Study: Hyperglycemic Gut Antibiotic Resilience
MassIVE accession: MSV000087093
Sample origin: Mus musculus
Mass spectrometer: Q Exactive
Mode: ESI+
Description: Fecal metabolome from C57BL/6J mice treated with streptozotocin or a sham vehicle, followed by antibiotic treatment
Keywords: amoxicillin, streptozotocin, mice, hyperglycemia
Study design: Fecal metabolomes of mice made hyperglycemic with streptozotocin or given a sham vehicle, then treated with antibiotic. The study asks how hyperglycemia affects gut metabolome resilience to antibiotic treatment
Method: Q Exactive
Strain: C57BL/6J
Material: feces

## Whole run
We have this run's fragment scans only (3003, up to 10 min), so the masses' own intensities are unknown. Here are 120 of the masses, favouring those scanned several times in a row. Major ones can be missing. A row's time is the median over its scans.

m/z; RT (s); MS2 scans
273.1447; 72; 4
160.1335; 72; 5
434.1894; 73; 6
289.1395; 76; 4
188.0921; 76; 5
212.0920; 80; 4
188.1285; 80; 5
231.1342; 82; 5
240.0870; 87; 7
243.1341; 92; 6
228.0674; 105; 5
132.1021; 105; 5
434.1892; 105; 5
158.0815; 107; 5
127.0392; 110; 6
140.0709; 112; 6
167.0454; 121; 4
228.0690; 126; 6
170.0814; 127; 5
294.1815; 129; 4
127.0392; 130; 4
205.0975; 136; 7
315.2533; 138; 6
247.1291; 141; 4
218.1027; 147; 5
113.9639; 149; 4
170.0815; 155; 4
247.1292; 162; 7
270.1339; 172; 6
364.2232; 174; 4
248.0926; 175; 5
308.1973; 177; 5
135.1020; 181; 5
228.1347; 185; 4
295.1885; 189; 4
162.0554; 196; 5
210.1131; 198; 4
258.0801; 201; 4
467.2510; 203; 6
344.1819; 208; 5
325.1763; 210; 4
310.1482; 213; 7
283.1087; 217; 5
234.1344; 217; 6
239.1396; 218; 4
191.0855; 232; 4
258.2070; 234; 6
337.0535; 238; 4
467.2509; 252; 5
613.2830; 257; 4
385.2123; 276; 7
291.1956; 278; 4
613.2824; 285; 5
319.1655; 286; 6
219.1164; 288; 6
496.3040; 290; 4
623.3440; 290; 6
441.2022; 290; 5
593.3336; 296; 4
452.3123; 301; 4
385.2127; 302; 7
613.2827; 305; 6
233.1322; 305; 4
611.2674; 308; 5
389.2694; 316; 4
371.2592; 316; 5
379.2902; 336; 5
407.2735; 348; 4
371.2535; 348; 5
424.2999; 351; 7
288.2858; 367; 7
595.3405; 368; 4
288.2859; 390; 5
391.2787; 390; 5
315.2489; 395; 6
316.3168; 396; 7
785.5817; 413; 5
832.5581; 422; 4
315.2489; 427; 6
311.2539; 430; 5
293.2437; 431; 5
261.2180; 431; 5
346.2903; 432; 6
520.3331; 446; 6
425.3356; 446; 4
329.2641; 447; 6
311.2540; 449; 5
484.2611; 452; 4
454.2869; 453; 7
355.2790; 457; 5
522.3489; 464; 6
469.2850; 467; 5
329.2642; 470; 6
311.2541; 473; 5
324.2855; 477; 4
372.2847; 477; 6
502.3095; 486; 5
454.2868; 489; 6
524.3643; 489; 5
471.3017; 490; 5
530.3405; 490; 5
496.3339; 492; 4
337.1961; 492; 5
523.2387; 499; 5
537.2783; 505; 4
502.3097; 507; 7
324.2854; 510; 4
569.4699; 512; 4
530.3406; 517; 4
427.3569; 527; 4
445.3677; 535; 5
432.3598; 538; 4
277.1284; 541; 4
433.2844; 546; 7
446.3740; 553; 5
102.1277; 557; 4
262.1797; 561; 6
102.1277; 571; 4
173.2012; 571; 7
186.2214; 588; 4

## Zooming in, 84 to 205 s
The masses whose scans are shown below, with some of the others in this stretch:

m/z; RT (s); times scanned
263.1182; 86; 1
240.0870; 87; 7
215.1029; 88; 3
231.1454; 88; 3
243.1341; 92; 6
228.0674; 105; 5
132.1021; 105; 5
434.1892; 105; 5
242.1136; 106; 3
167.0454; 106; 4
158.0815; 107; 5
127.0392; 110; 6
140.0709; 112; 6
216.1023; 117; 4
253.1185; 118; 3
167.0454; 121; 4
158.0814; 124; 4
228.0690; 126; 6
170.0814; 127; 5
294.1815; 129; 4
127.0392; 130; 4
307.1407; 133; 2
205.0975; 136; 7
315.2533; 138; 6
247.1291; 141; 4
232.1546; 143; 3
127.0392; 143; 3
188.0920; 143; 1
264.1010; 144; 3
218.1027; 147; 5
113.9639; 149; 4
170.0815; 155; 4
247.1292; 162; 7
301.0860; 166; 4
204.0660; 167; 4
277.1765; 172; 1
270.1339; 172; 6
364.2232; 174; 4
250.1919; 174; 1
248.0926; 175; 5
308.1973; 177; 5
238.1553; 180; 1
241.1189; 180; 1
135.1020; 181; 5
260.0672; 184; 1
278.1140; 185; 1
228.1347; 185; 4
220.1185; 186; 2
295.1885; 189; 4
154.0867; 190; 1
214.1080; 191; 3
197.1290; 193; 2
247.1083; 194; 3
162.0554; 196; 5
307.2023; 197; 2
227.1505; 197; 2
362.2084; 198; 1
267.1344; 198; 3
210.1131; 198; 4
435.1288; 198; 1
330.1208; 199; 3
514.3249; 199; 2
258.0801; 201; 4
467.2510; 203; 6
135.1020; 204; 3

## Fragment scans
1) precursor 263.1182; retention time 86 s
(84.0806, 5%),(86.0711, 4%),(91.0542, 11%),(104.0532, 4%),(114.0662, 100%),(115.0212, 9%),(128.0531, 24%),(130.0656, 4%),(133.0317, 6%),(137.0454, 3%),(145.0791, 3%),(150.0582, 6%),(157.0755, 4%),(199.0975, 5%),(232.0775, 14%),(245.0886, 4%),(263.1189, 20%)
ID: By mass alone: 114.0662 C4H8N3O+, 91.0542 C7H7+, 84.0806 C5H10N+.

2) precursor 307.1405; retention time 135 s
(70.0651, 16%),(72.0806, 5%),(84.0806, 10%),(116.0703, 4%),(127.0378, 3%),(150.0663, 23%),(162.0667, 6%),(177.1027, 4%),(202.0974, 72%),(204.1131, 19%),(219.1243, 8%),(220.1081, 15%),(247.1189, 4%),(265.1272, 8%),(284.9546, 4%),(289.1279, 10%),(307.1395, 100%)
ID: C14H19N4O4+ fits the precursor's mass; [M+H]+ of C14H18N4O4. Structure not assigned.
Peaks: 70.0651: C4H8N+; 72.0806: C4H10N+; 84.0806: C5H10N+; 116.0703: C5H10NO2+; 150.0663: C7H8N3O+; 162.0667: C8H8N3O+; 177.1027: C10H13N2O+; 202.0974: C11H12N3O+; 204.1131: C11H14N3O+; 219.1243: C11H15N4O+; 220.1081: C11H14N3O2+; 247.1189: C12H15N4O2+; 307.1395: C14H19N4O4+ precursor

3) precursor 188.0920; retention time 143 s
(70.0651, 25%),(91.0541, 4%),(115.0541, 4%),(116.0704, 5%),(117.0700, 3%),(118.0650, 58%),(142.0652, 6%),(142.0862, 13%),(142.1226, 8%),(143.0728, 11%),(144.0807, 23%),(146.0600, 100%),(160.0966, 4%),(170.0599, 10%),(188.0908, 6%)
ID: Best ion formula, uncertain: C8H14NO4+. Much of the strong signal is not assigned to this ion.

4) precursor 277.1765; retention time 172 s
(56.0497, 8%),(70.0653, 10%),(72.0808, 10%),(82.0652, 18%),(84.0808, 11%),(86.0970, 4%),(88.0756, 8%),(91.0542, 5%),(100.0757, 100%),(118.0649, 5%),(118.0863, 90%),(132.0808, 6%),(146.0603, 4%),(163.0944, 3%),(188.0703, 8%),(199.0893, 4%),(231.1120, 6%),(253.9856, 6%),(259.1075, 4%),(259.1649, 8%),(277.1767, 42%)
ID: Ion C12H25N2O5+, likely [M+H]+ of C12H24N2O5; structure open. Estimated probability 0.97.
Peaks: 56.0497: C3H6N+; 70.0653: C4H8N+; 72.0808: C4H10N+; 82.0652: C5H8N+; 84.0808: C5H10N+; 88.0756: C4H10NO+; 91.0542: C7H7+; 100.0757: C5H10NO+; 118.0649: C8H8N+; 118.0863: C5H12NO2+; 132.0808: C9H10N+; 146.0603: C9H8NO+; 259.1649: C12H23N2O4+; 277.1767: C12H25N2O5+ precursor

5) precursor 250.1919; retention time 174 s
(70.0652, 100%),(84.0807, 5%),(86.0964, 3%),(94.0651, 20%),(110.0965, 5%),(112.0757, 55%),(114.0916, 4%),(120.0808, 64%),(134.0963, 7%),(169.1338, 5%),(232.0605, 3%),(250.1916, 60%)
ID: Ion C14H24N3O+, likely [M+H]+ of C14H23N3O; structure open. Estimated probability 0.77.
Peaks: 70.0652: C4H8N+; 84.0807: C5H10N+; 94.0651: C6H8N+; 110.0965: C7H12N+; 112.0757: C6H10NO+; 120.0808: C8H10N+; 134.0963: C9H12N+; 169.1338: C9H17N2O+; 250.1916: C14H24N3O+ precursor

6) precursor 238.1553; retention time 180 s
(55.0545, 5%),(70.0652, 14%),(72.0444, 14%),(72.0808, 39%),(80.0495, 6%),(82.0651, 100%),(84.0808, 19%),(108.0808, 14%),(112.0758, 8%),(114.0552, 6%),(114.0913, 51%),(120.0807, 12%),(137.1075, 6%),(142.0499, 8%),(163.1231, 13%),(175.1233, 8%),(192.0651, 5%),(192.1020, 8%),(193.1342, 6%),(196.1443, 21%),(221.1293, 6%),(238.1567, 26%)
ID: Ion formula C12H20N3O2+; adduct and structure open. Estimated probability 0.98.
Peaks: 55.0545: C4H7+; 70.0652: C4H8N+; 72.0444: C3H6NO+; 72.0808: C4H10N+; 80.0495: C5H6N+; 82.0651: C5H8N+; 84.0808: C5H10N+; 108.0808: C7H10N+; 112.0758: C6H10NO+; 114.0552: C5H8NO2+; 114.0913: C6H12NO+; 120.0807: C8H10N+; 137.1075: C8H13N2+; 163.1231: C10H15N2+; 175.1233: C11H15N2+; 192.1020: C11H14NO2+; 193.1342: C11H17N2O+; 196.1443: C10H18N3O+; 221.1293: C12H17N2O2+; 238.1567: C12H20N3O2+ precursor

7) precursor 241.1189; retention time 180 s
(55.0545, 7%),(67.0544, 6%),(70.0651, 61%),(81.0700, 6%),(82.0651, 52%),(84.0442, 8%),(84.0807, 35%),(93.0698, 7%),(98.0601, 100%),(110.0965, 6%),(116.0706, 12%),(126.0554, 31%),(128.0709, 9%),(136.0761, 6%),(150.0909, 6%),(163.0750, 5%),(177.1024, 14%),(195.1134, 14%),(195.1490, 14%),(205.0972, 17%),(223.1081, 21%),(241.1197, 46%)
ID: Ion C11H17N2O4+, likely [M+H]+ of C11H16N2O4; structure open. Estimated probability 0.80.
Peaks: 55.0545: C4H7+; 67.0544: C5H7+; 70.0651: C4H8N+; 81.0700: C6H9+; 82.0651: C5H8N+; 84.0442: C4H6NO+; 84.0807: C5H10N+; 93.0698: C7H9+; 98.0601: C5H8NO+; 110.0965: C7H12N+; 116.0706: C5H10NO2+; 126.0554: C6H8NO2+; 128.0709: C6H10NO2+; 136.0761: C8H10NO+; 150.0909: C9H12NO+; 163.0750: C10H11O2+; 177.1024: C10H13N2O+; 195.1134: C10H15N2O2+; 205.0972: C11H13N2O2+; 223.1081: C11H15N2O3+; 241.1197: C11H17N2O4+ precursor
Candidates for C11H16N2O4 [M+H]+, with the chance of each: O=CN1CCCC1C(=O)N1CCCC1C(=O)O (in silico) (17%); O=C(O)C1CCCN1C(=O)CN1CCCC1=O (3%); none of these (80%)

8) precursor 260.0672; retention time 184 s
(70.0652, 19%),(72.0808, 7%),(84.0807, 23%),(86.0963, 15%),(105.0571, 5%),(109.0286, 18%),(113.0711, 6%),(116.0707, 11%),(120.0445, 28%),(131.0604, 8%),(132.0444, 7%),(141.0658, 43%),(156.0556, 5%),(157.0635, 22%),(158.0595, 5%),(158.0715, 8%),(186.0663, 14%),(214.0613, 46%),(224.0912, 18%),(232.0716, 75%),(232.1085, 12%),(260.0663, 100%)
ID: Ion C12H10N3O4+, likely [M+H]+ of C12H9N3O4; structure open. Estimated probability 0.85.
Peaks: 109.0286: C6H5O2+; 120.0445: C7H6NO+; 131.0604: C8H7N2+; 132.0444: C8H6NO+; 156.0556: C9H6N3+; 157.0635: C9H7N3+•; 158.0595: C10H8NO+; 158.0715: C9H8N3+; 186.0663: C10H8N3O+; 214.0613: C11H8N3O2+; 232.0716: C11H10N3O3+; 260.0663: C12H10N3O4+ precursor
Candidates for C12H9N3O4 [M+H]+, with the chance of each: 6-(1,3-benzodioxol-5-ylamino)pyrazine-2-carboxylic acid, O=C(O)c1cncc(Nc2ccc3c(c2)OCO3)n1 (18%); none of these (82%)

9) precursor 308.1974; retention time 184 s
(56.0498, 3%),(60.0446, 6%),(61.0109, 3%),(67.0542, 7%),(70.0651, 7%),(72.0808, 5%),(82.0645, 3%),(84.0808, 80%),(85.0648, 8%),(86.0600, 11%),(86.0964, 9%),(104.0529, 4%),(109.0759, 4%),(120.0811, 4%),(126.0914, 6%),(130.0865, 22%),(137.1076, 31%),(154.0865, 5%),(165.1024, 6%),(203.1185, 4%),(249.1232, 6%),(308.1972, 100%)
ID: Ion formula C16H26N3O3+; adduct and structure open. Estimated probability 1.00.
Peaks: 56.0498: C3H6N+; 60.0446: C2H6NO+; 67.0542: C5H7+; 70.0651: C4H8N+; 72.0808: C4H10N+; 82.0645: C5H8N+; 84.0808: C5H10N+; 85.0648: C5H9O+; 86.0600: C4H8NO+; 86.0964: C5H12N+; 109.0759: C6H9N2+; 120.0811: C8H10N+; 126.0914: C7H12NO+; 130.0865: C6H12NO2+; 137.1076: C8H13N2+; 154.0865: C8H12NO2+; 165.1024: C9H13N2O+; 203.1185: C12H15N2O+; 249.1232: C13H17N2O3+; 308.1972: C16H26N3O3+ precursor
Candidates for C16H25N3O3 [M+H]+, with the chance of each: CC(=O)NC(CCCCn1c(C)nc2c1CCCC2)C(=O)O (in silico) (9%); CC(=O)NC(CCCCn1ccnc1C1CCCC1)C(=O)O (in silico) (4%); none of these (87%)

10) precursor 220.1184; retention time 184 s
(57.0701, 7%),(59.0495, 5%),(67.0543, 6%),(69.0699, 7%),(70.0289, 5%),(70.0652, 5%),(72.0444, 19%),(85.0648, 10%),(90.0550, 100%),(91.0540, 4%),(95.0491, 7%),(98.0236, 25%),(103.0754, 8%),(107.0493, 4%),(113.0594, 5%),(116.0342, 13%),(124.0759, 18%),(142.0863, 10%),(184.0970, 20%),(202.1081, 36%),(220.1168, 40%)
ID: pantothenic acid, C9H17NO5, [M+H]+, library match (level 2). SMILES CC(C)(CO)C(O)C(=O)NCCC(=O)O.
Peaks: 57.0701: C4H9+; 59.0495: C3H7O+; 67.0543: C5H7+; 69.0699: C5H9+; 70.0289: C3H4NO+; 72.0444: C3H6NO+; 85.0648: C5H9O+; 90.0550: C3H8NO2+; 95.0491: C6H7O+; 98.0236: C4H4NO2+; 103.0754: C5H11O2+; 113.0594: C6H9O2+; 116.0342: C4H6NO3+; 124.0759: C7H10NO+; 142.0863: C7H12NO2+; 184.0970: C9H14NO3+; 202.1081: C9H16NO4+; 220.1168: C9H18NO5+ precursor

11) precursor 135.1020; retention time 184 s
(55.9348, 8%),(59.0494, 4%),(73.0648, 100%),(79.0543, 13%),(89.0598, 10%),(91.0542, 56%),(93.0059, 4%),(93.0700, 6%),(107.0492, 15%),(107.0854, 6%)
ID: Ion formula C6H15O3+; adduct and structure open. Possibly formed in the source. Estimated probability 0.98.
Peaks: 59.0494: C3H7O+; 73.0648: C4H9O+; 89.0598: C4H9O2+

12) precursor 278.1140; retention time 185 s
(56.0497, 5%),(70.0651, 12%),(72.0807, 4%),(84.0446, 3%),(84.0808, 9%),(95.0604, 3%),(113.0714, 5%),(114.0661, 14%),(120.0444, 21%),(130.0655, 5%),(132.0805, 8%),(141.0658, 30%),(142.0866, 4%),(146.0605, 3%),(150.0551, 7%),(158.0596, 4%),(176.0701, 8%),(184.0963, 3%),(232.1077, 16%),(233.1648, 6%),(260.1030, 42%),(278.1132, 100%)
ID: Ion formula C13H16N3O4+; adduct and structure open. Estimated probability 1.00.
Peaks: 56.0497: C3H6N+; 70.0651: C4H8N+; 72.0807: C4H10N+; 84.0446: C4H6NO+; 84.0808: C5H10N+; 95.0604: C5H7N2+; 113.0714: C5H9N2O+; 114.0661: C4H8N3O+; 120.0444: C7H6NO+; 130.0655: C9H8N+; 132.0805: C9H10N+; 141.0658: C6H9N2O2+; 142.0866: C7H12NO2+; 146.0605: C9H8NO+; 150.0551: C8H8NO2+; 158.0596: C10H8NO+; 176.0701: C10H10NO2+; 184.0963: C9H14NO3+; 232.1077: C12H14N3O2+; 260.1030: C13H14N3O3+; 278.1132: C13H16N3O4+ precursor

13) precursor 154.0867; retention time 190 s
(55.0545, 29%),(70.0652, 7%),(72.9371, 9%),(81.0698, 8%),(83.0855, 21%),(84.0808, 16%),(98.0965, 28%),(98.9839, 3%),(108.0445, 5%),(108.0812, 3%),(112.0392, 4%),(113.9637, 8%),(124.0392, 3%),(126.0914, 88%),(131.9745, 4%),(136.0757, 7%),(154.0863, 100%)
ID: Ion formula C8H12NO2+; adduct and structure open. Estimated probability 1.00.
Peaks: 55.0545: C4H7+; 70.0652: C4H8N+; 81.0698: C6H9+; 83.0855: C6H11+; 84.0808: C5H10N+; 98.0965: C6H12N+; 108.0445: C6H6NO+; 112.0392: C5H6NO2+; 126.0914: C7H12NO+; 136.0757: C8H10NO+; 154.0863: C8H12NO2+ precursor

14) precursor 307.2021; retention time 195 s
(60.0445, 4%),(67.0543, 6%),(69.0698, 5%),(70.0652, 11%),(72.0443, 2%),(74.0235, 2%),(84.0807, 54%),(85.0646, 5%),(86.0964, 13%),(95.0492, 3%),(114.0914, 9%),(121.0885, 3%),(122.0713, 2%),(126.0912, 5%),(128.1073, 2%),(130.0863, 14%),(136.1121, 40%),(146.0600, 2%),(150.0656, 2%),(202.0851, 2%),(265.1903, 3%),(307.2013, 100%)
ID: Best ion formula, uncertain: C17H27N2O3+. The call may need more than this one scan. Estimated probability 0.72.
Peaks: 60.0445: C2H6NO+; 67.0543: C5H7+; 69.0698: C5H9+; 70.0652: C4H8N+; 84.0807: C5H10N+; 85.0646: C5H9O+; 86.0964: C5H12N+; 95.0492: C6H7O+; 114.0914: C6H12NO+; 126.0912: C7H12NO+; 130.0863: C6H12NO2+; 136.1121: C9H14N+; 146.0600: C9H8NO+; 265.1903: C15H25N2O2+; 307.2013: C17H27N2O3+ precursor

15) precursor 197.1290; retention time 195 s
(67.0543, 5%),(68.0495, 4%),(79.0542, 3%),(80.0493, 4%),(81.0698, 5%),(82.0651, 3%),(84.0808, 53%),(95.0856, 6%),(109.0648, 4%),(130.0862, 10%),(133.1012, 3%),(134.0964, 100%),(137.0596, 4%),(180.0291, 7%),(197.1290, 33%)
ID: [M+H]+ of C10H16N2O2; best candidate, uncertain: alpha-Amino-1H-pyrrole-1-hexanoic acid, NC(CCCCn1cccc1)C(=O)O. Estimated probability 0.61.
Peaks: 67.0543: C5H7+; 68.0495: C4H6N+; 80.0493: C5H6N+; 81.0698: C6H9+; 84.0808: C5H10N+; 95.0856: C7H11+; 130.0862: C6H12NO2+; 134.0964: C9H12N+; 137.0596: C8H9O2+; 197.1290: C10H17N2O2+ precursor
Candidates for C10H16N2O2 [M+H]+, with the chance of each: alpha-Amino-1H-pyrrole-1-hexanoic acid, NC(CCCCn1cccc1)C(=O)O (61%); Amyclenomycin, NC1C=CC(CCC(N)C(=O)O)C=C1 (3%); none of these (36%)

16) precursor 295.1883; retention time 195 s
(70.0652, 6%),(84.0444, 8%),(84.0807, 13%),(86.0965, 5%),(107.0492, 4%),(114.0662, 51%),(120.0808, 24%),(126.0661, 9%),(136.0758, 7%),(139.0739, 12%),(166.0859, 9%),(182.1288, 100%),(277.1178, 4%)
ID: By mass alone: 126.0661 C5H8N3O+, 120.0808 C8H10N+, 114.0662 C4H8N3O+, 86.0965 C5H12N+, 84.0807 C5H10N+, 84.0444 C4H6NO+, 70.0652 C4H8N+. Often a marker: 120.0808 (phenylalanine immonium); isomers are possible. Candidate ion formulas, none certain: C13H23N6O2+, score 0.15.

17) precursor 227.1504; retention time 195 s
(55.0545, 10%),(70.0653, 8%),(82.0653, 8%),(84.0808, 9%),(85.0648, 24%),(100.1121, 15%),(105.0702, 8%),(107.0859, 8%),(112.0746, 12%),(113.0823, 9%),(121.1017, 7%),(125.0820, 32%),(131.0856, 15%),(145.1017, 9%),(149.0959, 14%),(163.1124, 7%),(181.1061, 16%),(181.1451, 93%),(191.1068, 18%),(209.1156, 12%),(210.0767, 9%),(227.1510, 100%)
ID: Best ion formula, uncertain: C10H19N4O2+. Estimated probability 0.63.
Peaks: 55.0545: C4H7+; 70.0653: C4H8N+; 82.0653: C5H8N+; 84.0808: C5H10N+; 85.0648: C5H9O+; 100.1121: C6H14N+; 105.0702: C8H9+; 107.0859: C8H11+; 113.0823: C4H9N4+; 125.0820: C5H9N4+; 181.1451: C9H17N4+; 209.1156: C10H15N3O2+•; 227.1510: C10H19N4O2+ precursor

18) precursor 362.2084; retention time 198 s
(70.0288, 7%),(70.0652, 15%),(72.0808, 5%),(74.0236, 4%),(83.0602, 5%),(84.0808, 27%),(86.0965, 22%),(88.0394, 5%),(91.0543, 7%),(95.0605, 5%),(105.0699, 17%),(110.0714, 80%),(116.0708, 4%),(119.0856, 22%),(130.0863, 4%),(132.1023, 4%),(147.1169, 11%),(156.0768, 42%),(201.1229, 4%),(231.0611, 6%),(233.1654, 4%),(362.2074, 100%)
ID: Best ion formula, uncertain: C19H28N3O4+. The call may need more than this one scan. Estimated probability 0.52.
Peaks: 70.0288: C3H4NO+; 70.0652: C4H8N+; 72.0808: C4H10N+; 74.0236: C2H4NO2+; 83.0602: C4H7N2+; 84.0808: C5H10N+; 86.0965: C5H12N+; 88.0394: C3H6NO2+; 91.0543: C7H7+; 95.0605: C5H7N2+; 105.0699: C8H9+; 110.0714: C5H8N3+; 116.0708: C5H10NO2+; 119.0856: C9H11+; 130.0863: C6H12NO2+; 132.1023: C6H14NO2+; 147.1169: C11H15+; 156.0768: C6H10N3O2+; 201.1229: C9H17N2O3+; 233.1654: C14H21N2O+; 362.2074: C19H28N3O4+ precursor
Candidates for C19H27N3O4 [M+H]+, with the chance of each: Val-Phe-Pro, CC(C)C(N)C(=O)NC(Cc1ccccc1)C(=O)N1CCCC1C(=O)O (25%); none of these (75%)

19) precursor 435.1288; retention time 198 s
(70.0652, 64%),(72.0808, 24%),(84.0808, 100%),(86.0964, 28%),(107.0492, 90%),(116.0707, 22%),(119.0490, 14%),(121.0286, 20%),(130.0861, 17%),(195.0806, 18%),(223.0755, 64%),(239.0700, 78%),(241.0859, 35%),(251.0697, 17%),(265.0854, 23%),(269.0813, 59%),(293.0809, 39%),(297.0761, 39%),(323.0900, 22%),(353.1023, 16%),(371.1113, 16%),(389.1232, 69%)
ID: Mass differences fit CH2O2 to 389.1232, CH2O2 + H2O to 371.1113. By mass alone: 116.0707 C5H10NO2+, 107.0492 C7H7O+, 86.0964 C5H12N+, 84.0808 C5H10N+, 72.0808 C4H10N+, 70.0652 C4H8N+. Often a marker: 86.0964 (leucine or isoleucine immonium), 84.0808 (lysine or pipecolate immonium), 70.0652 (proline immonium); isomers are possible.

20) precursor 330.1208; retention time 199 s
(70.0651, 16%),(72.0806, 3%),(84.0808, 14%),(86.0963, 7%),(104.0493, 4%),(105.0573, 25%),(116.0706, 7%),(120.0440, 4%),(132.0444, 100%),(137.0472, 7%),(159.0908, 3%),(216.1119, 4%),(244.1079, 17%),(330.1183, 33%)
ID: Ion C15H16N5O4+, likely [M+H]+ of C15H15N5O4; structure open. Estimated probability 0.76.
Peaks: 70.0651: C4H8N+; 84.0808: C5H10N+; 105.0573: C7H7N+•; 116.0706: C5H10NO2+; 120.0440: C7H6NO+; 132.0444: C8H6NO+; 244.1079: C13H14N3O2+; 330.1183: C15H16N5O4+ precursor

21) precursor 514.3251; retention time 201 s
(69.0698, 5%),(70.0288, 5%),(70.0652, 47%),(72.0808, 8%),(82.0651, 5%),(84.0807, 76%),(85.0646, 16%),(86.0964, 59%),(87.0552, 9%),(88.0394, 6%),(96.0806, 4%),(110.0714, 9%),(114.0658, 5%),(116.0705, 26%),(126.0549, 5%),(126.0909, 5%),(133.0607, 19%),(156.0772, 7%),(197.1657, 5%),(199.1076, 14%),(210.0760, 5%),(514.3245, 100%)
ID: By mass alone: 126.0549 C6H8NO2+, 116.0705 C5H10NO2+, 114.0658 C4H8N3O+, 110.0714 C5H8N3+, 96.0806 C6H10N+, 88.0394 C3H6NO2+, 87.0552 C3H7N2O+, 86.0964 C5H12N+, 84.0807 C5H10N+, 82.0651 C5H8N+, 72.0808 C4H10N+, 70.0652 C4H8N+, 70.0288 C3H4NO+, 69.0698 C5H9+. Often a marker: 86.0964 (leucine or isoleucine immonium), 84.0807 (lysine or pipecolate immonium), 70.0652 (proline immonium); isomers are possible. Candidate ion formulas, none certain: C24H44N5O7+, score 0.10.

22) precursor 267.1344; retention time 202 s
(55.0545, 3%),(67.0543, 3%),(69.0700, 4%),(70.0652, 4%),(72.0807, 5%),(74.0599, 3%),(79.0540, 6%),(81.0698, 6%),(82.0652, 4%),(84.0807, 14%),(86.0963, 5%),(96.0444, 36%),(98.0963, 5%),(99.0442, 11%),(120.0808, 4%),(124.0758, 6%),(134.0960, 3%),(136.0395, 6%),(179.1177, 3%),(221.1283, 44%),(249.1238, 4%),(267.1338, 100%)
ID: Ion C13H19N2O4+, likely [M+H]+ of C13H18N2O4; structure open. Estimated probability 0.76. Likely class: Carboxylic acids and derivatives.
Peaks: 55.0545: C4H7+; 67.0543: C5H7+; 69.0700: C5H9+; 70.0652: C4H8N+; 72.0807: C4H10N+; 74.0599: C3H8NO+; 79.0540: C6H7+; 81.0698: C6H9+; 82.0652: C5H8N+; 84.0807: C5H10N+; 86.0963: C5H12N+; 96.0444: C5H6NO+; 98.0963: C6H12N+; 99.0442: C5H7O2+; 120.0808: C8H10N+; 124.0758: C7H10NO+; 134.0960: C9H12N+; 136.0395: C7H6NO2+; 179.1177: C10H15N2O+; 221.1283: C12H17N2O2+; 249.1238: C13H17N2O3+; 267.1338: C13H19N2O4+ precursor

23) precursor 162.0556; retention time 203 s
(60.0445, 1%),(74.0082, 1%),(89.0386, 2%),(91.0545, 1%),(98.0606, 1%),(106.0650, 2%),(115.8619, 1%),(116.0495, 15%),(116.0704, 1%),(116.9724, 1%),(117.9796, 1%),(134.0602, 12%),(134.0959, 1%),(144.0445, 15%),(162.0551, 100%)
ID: Ion formula C9H8NO2+; adduct and structure open. Estimated probability 1.00.
Peaks: 89.0386: C7H5+; 91.0545: C7H7+; 106.0650: C7H8N+; 116.0495: C8H6N+; 134.0602: C8H8NO+; 144.0445: C9H6NO+; 162.0551: C9H8NO2+ precursor

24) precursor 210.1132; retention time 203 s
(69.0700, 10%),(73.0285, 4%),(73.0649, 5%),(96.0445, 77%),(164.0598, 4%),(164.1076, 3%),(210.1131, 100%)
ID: Best ion formula, uncertain: C11H16NO3+. Estimated probability 0.76.
Peaks: 69.0700: C5H9+; 73.0285: C3H5O2+; 73.0649: C4H9O+; 96.0445: C5H6NO+; 210.1131: C11H16NO3+ precursor

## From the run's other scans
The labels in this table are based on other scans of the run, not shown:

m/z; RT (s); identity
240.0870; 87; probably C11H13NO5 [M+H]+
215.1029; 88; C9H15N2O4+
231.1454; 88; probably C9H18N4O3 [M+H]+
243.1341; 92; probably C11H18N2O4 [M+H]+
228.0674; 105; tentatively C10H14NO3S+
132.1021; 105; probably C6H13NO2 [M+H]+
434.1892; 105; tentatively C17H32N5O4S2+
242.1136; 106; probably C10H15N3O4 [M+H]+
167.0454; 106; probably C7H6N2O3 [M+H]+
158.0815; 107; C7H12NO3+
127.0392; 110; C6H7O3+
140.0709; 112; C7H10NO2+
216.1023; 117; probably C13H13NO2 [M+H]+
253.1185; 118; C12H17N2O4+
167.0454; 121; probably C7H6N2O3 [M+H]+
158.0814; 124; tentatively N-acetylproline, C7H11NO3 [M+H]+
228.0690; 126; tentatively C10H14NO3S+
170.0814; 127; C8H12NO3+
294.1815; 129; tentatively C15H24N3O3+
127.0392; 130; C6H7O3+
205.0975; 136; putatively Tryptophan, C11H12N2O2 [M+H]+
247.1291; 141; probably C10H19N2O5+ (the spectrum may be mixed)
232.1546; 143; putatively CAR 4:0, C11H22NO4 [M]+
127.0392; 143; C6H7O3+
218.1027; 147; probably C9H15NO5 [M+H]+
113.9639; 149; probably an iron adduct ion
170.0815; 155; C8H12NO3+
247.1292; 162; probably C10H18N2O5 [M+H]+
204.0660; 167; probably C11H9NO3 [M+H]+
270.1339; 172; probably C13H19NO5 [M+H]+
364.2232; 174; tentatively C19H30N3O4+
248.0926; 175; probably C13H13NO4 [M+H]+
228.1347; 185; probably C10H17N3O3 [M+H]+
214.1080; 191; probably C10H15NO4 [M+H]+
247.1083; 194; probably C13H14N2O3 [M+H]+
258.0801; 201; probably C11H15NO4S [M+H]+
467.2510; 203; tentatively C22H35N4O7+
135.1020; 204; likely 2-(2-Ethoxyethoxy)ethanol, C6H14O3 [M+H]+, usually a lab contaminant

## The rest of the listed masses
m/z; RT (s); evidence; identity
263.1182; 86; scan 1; not assigned
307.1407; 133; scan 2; probably C14H18N4O4 [M+H]+
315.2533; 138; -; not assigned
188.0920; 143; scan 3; tentatively C8H14NO4+ (the spectrum may be mixed)
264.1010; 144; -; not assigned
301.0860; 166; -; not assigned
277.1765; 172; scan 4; probably C12H24N2O5 [M+H]+
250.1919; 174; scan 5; probably C14H23N3O [M+H]+
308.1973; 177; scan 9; C16H26N3O3+
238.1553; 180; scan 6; C12H20N3O2+
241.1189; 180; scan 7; probably C11H16N2O4 [M+H]+
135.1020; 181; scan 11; C6H15O3+
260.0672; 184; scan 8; probably C12H9N3O4 [M+H]+
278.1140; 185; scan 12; C13H16N3O4+
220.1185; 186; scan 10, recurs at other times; putatively pantothenic acid, C9H17NO5 [M+H]+ (perhaps background, or a peak's tail)
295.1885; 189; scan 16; not assigned
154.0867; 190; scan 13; C8H12NO2+
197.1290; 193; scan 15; tentatively alpha-Amino-1H-pyrrole-1-hexanoic acid, C10H16N2O2 [M+H]+
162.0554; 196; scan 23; C9H8NO2+
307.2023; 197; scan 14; tentatively C17H27N2O3+
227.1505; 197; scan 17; tentatively C10H19N4O2+
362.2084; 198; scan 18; tentatively C19H28N3O4+
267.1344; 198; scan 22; probably C13H18N2O4 [M+H]+
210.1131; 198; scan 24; tentatively C11H16NO3+
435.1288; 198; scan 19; not assigned
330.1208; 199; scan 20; probably C15H15N5O4 [M+H]+
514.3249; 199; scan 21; not assigned